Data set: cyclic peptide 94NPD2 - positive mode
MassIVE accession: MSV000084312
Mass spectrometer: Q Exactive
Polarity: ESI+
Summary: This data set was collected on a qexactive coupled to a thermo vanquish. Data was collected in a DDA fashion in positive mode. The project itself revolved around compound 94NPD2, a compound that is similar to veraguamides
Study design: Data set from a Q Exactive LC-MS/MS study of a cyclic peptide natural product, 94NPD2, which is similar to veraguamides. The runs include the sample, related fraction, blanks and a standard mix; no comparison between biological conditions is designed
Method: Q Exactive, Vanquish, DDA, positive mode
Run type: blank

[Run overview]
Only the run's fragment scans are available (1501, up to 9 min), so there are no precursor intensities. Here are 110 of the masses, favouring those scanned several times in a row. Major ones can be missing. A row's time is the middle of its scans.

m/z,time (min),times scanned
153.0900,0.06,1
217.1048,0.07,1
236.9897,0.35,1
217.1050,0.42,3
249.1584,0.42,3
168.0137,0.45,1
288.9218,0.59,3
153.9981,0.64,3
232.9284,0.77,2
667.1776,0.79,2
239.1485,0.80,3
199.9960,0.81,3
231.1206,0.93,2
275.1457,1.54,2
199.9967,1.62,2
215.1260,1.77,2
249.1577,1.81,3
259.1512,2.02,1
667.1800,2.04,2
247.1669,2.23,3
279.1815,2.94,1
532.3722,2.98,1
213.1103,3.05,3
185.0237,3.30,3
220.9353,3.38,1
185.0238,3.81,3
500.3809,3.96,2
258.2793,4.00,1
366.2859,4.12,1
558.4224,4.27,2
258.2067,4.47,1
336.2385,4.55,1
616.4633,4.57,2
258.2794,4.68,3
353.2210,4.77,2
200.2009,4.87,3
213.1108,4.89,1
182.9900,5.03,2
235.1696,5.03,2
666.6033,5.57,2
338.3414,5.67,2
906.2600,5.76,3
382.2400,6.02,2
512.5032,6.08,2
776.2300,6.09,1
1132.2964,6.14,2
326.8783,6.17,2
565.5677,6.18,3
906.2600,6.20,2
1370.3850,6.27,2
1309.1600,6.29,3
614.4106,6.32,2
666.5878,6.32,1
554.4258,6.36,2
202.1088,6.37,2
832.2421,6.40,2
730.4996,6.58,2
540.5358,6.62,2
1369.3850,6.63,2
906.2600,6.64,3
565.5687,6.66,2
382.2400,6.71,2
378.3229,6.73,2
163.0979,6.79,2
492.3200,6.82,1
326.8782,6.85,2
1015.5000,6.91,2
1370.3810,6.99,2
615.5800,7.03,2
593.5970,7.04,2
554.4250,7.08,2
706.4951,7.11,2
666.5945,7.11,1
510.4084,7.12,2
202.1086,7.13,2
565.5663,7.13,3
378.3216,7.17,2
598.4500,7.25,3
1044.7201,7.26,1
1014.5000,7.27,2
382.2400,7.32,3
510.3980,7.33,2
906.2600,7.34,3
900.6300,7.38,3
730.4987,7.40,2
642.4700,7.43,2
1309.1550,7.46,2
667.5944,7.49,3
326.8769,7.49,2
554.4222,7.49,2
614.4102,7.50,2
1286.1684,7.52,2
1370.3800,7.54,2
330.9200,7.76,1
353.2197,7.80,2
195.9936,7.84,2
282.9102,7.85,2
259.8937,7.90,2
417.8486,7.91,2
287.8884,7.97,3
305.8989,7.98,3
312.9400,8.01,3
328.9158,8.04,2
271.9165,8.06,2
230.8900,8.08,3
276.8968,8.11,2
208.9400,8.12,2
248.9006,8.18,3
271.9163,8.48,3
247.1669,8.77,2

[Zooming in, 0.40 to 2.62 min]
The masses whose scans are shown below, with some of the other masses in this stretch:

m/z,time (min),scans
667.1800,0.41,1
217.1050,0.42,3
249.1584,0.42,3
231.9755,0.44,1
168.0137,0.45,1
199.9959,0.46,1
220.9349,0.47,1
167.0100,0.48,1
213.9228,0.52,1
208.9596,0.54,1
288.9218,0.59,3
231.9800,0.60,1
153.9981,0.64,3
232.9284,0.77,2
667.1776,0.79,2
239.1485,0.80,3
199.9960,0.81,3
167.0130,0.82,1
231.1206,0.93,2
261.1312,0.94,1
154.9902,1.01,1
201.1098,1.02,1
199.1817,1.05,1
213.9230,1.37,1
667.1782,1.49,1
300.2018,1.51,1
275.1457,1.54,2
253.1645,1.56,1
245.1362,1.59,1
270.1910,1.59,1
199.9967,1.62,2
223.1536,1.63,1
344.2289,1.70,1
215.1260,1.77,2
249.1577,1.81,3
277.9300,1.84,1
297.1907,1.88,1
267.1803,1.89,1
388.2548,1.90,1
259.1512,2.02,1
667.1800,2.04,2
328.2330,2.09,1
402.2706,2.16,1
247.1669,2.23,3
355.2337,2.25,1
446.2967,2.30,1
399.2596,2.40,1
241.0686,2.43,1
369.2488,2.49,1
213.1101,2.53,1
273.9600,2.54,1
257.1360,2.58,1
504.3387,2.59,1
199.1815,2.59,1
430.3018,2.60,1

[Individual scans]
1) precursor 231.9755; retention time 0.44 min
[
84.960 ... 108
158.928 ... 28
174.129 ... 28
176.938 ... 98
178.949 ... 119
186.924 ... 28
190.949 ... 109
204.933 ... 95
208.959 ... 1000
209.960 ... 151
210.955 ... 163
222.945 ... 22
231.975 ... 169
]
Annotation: Reads as inorganic or metal-containing ion. Estimated probability 0.80.

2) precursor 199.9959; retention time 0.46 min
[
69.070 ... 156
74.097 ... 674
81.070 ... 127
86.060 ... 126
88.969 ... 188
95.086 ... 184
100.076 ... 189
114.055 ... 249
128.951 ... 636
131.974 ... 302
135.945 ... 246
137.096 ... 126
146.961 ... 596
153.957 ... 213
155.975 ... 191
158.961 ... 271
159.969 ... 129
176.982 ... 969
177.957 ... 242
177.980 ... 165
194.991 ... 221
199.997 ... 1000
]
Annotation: Reads as inorganic or metal-containing ion. Estimated probability 0.80.

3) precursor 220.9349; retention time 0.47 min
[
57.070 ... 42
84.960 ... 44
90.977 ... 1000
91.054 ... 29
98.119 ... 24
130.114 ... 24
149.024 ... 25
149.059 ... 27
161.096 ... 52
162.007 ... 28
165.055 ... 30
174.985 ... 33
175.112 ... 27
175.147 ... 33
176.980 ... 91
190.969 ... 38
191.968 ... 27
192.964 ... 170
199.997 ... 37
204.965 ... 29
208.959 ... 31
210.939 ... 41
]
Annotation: Reads as inorganic or metal-containing ion. Estimated probability 0.80.

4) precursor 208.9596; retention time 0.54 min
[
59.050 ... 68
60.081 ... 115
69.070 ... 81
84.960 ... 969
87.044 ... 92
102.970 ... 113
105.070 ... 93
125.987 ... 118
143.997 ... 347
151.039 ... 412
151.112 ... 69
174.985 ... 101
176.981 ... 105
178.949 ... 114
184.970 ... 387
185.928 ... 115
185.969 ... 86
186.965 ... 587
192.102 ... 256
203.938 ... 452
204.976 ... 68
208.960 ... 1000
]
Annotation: Reads as inorganic or metal-containing ion. Estimated probability 0.80.

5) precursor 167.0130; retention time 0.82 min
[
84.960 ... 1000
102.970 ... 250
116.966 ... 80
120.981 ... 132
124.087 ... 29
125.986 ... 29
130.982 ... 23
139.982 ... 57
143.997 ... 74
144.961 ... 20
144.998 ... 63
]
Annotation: Reads as inorganic or metal-containing ion. Estimated probability 0.80.

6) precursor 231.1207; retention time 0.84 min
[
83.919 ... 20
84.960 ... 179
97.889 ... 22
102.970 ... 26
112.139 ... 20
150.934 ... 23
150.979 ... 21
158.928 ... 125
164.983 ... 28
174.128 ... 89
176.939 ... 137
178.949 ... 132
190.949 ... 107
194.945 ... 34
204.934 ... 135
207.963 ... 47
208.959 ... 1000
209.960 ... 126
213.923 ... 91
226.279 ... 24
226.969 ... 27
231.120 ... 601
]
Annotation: Reads as inorganic or metal-containing ion. Estimated probability 0.80.

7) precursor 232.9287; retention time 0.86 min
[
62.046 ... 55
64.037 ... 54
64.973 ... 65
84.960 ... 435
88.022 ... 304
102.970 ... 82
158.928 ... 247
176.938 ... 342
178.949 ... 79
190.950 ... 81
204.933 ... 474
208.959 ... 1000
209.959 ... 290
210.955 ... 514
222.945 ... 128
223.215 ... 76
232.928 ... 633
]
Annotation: Reads as inorganic or metal-containing ion. Estimated probability 0.80.

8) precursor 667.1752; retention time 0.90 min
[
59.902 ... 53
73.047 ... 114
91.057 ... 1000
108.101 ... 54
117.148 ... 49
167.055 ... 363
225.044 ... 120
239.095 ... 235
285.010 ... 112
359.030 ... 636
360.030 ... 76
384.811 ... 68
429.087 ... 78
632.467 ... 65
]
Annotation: Reads as siloxane background ion. Estimated probability 0.95.

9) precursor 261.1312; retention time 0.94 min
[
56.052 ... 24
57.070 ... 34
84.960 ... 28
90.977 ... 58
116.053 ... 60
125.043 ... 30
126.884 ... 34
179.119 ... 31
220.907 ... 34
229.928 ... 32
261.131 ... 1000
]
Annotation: The ion is C10H22NaO6+. Another ion of the same compound would help confirm this.

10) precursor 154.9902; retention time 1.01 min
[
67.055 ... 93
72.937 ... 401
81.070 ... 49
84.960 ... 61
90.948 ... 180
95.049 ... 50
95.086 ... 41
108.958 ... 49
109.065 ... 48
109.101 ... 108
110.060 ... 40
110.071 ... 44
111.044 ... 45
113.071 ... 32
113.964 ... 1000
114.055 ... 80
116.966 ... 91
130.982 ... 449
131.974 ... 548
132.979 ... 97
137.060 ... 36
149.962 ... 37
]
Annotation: Reads as iron adduct ion (FeC4H7N2O+). Estimated probability 0.94.

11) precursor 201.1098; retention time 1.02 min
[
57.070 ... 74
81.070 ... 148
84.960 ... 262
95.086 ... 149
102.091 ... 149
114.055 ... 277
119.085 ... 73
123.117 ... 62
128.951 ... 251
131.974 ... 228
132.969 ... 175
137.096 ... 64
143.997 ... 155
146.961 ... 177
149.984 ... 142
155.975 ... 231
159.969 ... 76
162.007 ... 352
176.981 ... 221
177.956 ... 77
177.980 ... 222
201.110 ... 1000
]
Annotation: Fragments with one fitting formula: 57.070 C4H9+.

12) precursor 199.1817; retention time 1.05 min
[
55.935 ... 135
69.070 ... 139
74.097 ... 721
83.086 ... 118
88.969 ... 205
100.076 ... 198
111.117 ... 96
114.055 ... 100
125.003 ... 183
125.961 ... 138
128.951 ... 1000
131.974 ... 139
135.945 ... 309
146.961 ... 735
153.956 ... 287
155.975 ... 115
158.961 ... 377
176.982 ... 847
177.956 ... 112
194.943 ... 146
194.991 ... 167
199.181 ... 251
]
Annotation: C11H23N2O+; most likely C11H22N2O as [M+H]+. No structure assigned. Some main peaks are unassigned, so the spectrum may be mixed.

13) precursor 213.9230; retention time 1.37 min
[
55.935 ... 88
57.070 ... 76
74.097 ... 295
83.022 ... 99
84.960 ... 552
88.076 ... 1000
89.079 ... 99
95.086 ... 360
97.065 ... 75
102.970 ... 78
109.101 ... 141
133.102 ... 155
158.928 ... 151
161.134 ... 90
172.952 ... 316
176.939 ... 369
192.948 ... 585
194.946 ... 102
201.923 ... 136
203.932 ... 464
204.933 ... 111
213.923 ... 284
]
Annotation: Ion formula probably C5H3Cl3NO2+. Some main peaks are unassigned, so the spectrum may be mixed.

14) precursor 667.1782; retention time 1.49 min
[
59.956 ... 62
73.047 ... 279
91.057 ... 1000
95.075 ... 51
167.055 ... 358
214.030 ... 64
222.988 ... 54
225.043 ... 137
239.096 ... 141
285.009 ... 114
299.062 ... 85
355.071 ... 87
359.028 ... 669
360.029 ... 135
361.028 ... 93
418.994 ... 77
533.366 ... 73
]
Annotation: Reads as siloxane background ion. Estimated probability 0.95.

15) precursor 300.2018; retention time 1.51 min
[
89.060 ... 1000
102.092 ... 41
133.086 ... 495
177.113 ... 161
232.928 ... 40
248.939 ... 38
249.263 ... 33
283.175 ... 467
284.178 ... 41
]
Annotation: Tentatively Hexaethylene glycol, OCCOCCOCCOCCOCCOCCO (C12H26O7, [M+NH4]+). Estimated probability 0.56.
Fragment ions:
89.060 C4H9O2+
133.086 C6H13O3+
283.175 C12H27O7+ (NH3 lost)
Chance of each structure for C12H26O7 [M+NH4]+:
Hexaethylene glycol, OCCOCCOCCOCCOCCOCCO 0.56
something else 0.44

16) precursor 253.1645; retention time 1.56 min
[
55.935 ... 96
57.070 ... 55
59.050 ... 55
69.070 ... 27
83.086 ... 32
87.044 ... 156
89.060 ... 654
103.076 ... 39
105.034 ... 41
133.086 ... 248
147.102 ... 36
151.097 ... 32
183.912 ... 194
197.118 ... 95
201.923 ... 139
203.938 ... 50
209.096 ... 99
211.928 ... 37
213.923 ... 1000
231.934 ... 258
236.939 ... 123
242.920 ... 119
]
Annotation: The ion is C11H25O6+. Another ion of the same compound would help confirm this. Some main peaks are unassigned, so the spectrum may be mixed.

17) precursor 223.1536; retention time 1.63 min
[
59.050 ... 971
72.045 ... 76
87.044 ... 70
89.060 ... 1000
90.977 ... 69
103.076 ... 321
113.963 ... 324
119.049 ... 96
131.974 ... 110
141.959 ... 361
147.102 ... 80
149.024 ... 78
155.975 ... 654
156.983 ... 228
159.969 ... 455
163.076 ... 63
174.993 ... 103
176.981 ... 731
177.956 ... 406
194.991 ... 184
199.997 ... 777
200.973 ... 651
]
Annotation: C10H23O5+; most likely C10H22O5 as [M+H]+. No structure assigned. Some main peaks are unassigned, so the spectrum may be mixed.

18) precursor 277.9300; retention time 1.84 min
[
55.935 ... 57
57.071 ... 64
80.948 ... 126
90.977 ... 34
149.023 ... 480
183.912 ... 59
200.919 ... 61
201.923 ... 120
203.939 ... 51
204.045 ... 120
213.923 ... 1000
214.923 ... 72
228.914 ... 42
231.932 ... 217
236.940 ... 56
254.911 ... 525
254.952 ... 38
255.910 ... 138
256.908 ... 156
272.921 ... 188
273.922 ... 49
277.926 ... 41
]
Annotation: Reads as inorganic or metal-containing ion. Estimated probability 0.80.

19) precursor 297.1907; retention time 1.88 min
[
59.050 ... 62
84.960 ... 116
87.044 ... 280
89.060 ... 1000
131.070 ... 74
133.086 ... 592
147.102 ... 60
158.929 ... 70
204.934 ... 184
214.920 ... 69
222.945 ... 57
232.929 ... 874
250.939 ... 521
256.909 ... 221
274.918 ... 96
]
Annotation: C13H29O7+; most likely C13H28O7 as [M+H]+. No structure assigned. Some main peaks are unassigned, so the spectrum may be mixed.

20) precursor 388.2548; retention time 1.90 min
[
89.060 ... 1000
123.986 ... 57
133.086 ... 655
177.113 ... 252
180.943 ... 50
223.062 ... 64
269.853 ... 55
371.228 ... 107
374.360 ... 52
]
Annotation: Likely Octaethylene glycol, OCCOCCOCCOCCOCCOCCOCCOCCO (C16H34O9, [M+NH4]+). Estimated probability 0.88.
Fragment ions:
89.060 C4H9O2+ (piece *CCOCCO)
133.086 C6H13O3+ (piece *CCOCCOCCO)
177.113 C8H17O4+ (piece *CCOCCOCCOCCO)
371.228 C16H35O9+ (NH3 lost)
Chance of each structure for C16H34O9 [M+NH4]+:
Octaethylene glycol, OCCOCCOCCOCCOCCOCCOCCOCCO 0.88
something else 0.12

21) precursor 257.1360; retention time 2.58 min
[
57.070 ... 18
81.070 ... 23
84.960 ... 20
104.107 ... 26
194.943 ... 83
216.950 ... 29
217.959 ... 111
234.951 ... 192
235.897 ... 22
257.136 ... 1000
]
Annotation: Fragments with one fitting formula: 104.107 C5H14NO+, 57.070 C4H9+.

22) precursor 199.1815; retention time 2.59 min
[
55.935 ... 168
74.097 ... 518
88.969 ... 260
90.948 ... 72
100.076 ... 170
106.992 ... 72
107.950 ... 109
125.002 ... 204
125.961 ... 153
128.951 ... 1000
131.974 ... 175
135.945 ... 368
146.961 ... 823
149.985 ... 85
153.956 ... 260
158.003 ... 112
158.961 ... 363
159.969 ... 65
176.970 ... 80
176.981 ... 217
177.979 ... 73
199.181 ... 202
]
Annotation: Ion formula probably C11H23N2O+. This scan alone may not settle the call. Some main peaks are unassigned, so the spectrum may be mixed.

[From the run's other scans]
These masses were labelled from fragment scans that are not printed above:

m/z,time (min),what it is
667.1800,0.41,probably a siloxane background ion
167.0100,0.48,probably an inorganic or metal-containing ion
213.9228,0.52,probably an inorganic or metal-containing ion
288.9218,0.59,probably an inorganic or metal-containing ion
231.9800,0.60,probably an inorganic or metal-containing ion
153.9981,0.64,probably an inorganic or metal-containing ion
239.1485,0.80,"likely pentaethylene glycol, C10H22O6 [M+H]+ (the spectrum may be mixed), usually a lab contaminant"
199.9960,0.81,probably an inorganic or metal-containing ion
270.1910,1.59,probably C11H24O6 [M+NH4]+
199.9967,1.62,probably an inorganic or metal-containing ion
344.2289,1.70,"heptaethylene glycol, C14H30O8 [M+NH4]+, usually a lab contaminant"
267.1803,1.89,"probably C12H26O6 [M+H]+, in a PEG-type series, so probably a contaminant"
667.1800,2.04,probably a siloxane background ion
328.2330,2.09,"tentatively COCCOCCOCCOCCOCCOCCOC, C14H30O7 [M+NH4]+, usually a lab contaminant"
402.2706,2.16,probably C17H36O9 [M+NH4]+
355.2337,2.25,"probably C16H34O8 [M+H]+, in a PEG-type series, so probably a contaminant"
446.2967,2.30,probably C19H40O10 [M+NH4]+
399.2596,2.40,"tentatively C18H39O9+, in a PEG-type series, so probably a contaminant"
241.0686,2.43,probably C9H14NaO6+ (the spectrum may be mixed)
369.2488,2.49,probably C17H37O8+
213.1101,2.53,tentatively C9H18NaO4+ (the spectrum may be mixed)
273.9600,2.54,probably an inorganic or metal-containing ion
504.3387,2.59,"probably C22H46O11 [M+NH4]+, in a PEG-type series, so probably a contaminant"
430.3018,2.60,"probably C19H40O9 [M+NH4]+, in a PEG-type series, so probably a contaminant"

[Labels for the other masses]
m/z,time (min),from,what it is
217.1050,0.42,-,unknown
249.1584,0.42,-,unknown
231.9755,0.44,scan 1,probably an inorganic or metal-containing ion
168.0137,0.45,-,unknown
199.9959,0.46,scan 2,probably an inorganic or metal-containing ion
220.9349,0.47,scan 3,probably an inorganic or metal-containing ion
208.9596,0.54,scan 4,probably an inorganic or metal-containing ion
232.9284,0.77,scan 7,probably an inorganic or metal-containing ion
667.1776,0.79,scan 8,probably a siloxane background ion
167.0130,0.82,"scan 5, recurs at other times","probably an inorganic or metal-containing ion (perhaps background, or a peak's tail)"
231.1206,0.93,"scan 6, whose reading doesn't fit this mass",unknown
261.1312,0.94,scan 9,probably C10H22NaO6+
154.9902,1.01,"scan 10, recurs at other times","probably an iron adduct ion (perhaps background, or a peak's tail)"
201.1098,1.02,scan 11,unknown
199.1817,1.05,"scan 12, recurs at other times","probably C11H22N2O [M+H]+ (the spectrum may be mixed) (perhaps background, or a peak's tail)"
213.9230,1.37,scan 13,tentatively C5H3Cl3NO2+ (the spectrum may be mixed)
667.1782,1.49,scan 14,probably a siloxane background ion
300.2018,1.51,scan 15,"tentatively Hexaethylene glycol, C12H26O7 [M+NH4]+, usually a lab contaminant"
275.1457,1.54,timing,probably [M+Na]+ of the molecule that gives 270.1910 (C11H24O6)
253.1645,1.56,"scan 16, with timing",probably [M+H]+ of the molecule that gives 270.1910 (C11H24O6)
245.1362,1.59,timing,"probably [M+Na]+ of the molecule that gives 223.1536 (C10H22O5), in a PEG-type series, so probably a contaminant"
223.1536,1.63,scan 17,"probably C10H22O5 [M+H]+ (the spectrum may be mixed), in a PEG-type series, so probably a contaminant"
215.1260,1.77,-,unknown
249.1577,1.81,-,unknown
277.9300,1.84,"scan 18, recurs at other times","probably an inorganic or metal-containing ion (perhaps background, or a peak's tail)"
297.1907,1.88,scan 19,probably C13H28O7 [M+H]+ (the spectrum may be mixed)
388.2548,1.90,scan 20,"likely Octaethylene glycol, C16H34O9 [M+NH4]+, usually a lab contaminant"
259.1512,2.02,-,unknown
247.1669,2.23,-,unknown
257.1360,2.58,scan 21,unknown
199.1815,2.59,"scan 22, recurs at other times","tentatively C11H23N2O+ (the spectrum may be mixed) (perhaps background, or a peak's tail)"

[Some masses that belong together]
- At 1.59 min, 3 masses probably come from one molecule, C11H24O6: 270.1910 [M+NH4]+, 253.1645 [M+H]+ and 275.1457 [M+Na]+.
- At 1.63 min, 2 masses probably come from one molecule, C10H22O5, in a PEG-type series, so probably a contaminant: 223.1536 [M+H]+ and 245.1362 [M+Na]+.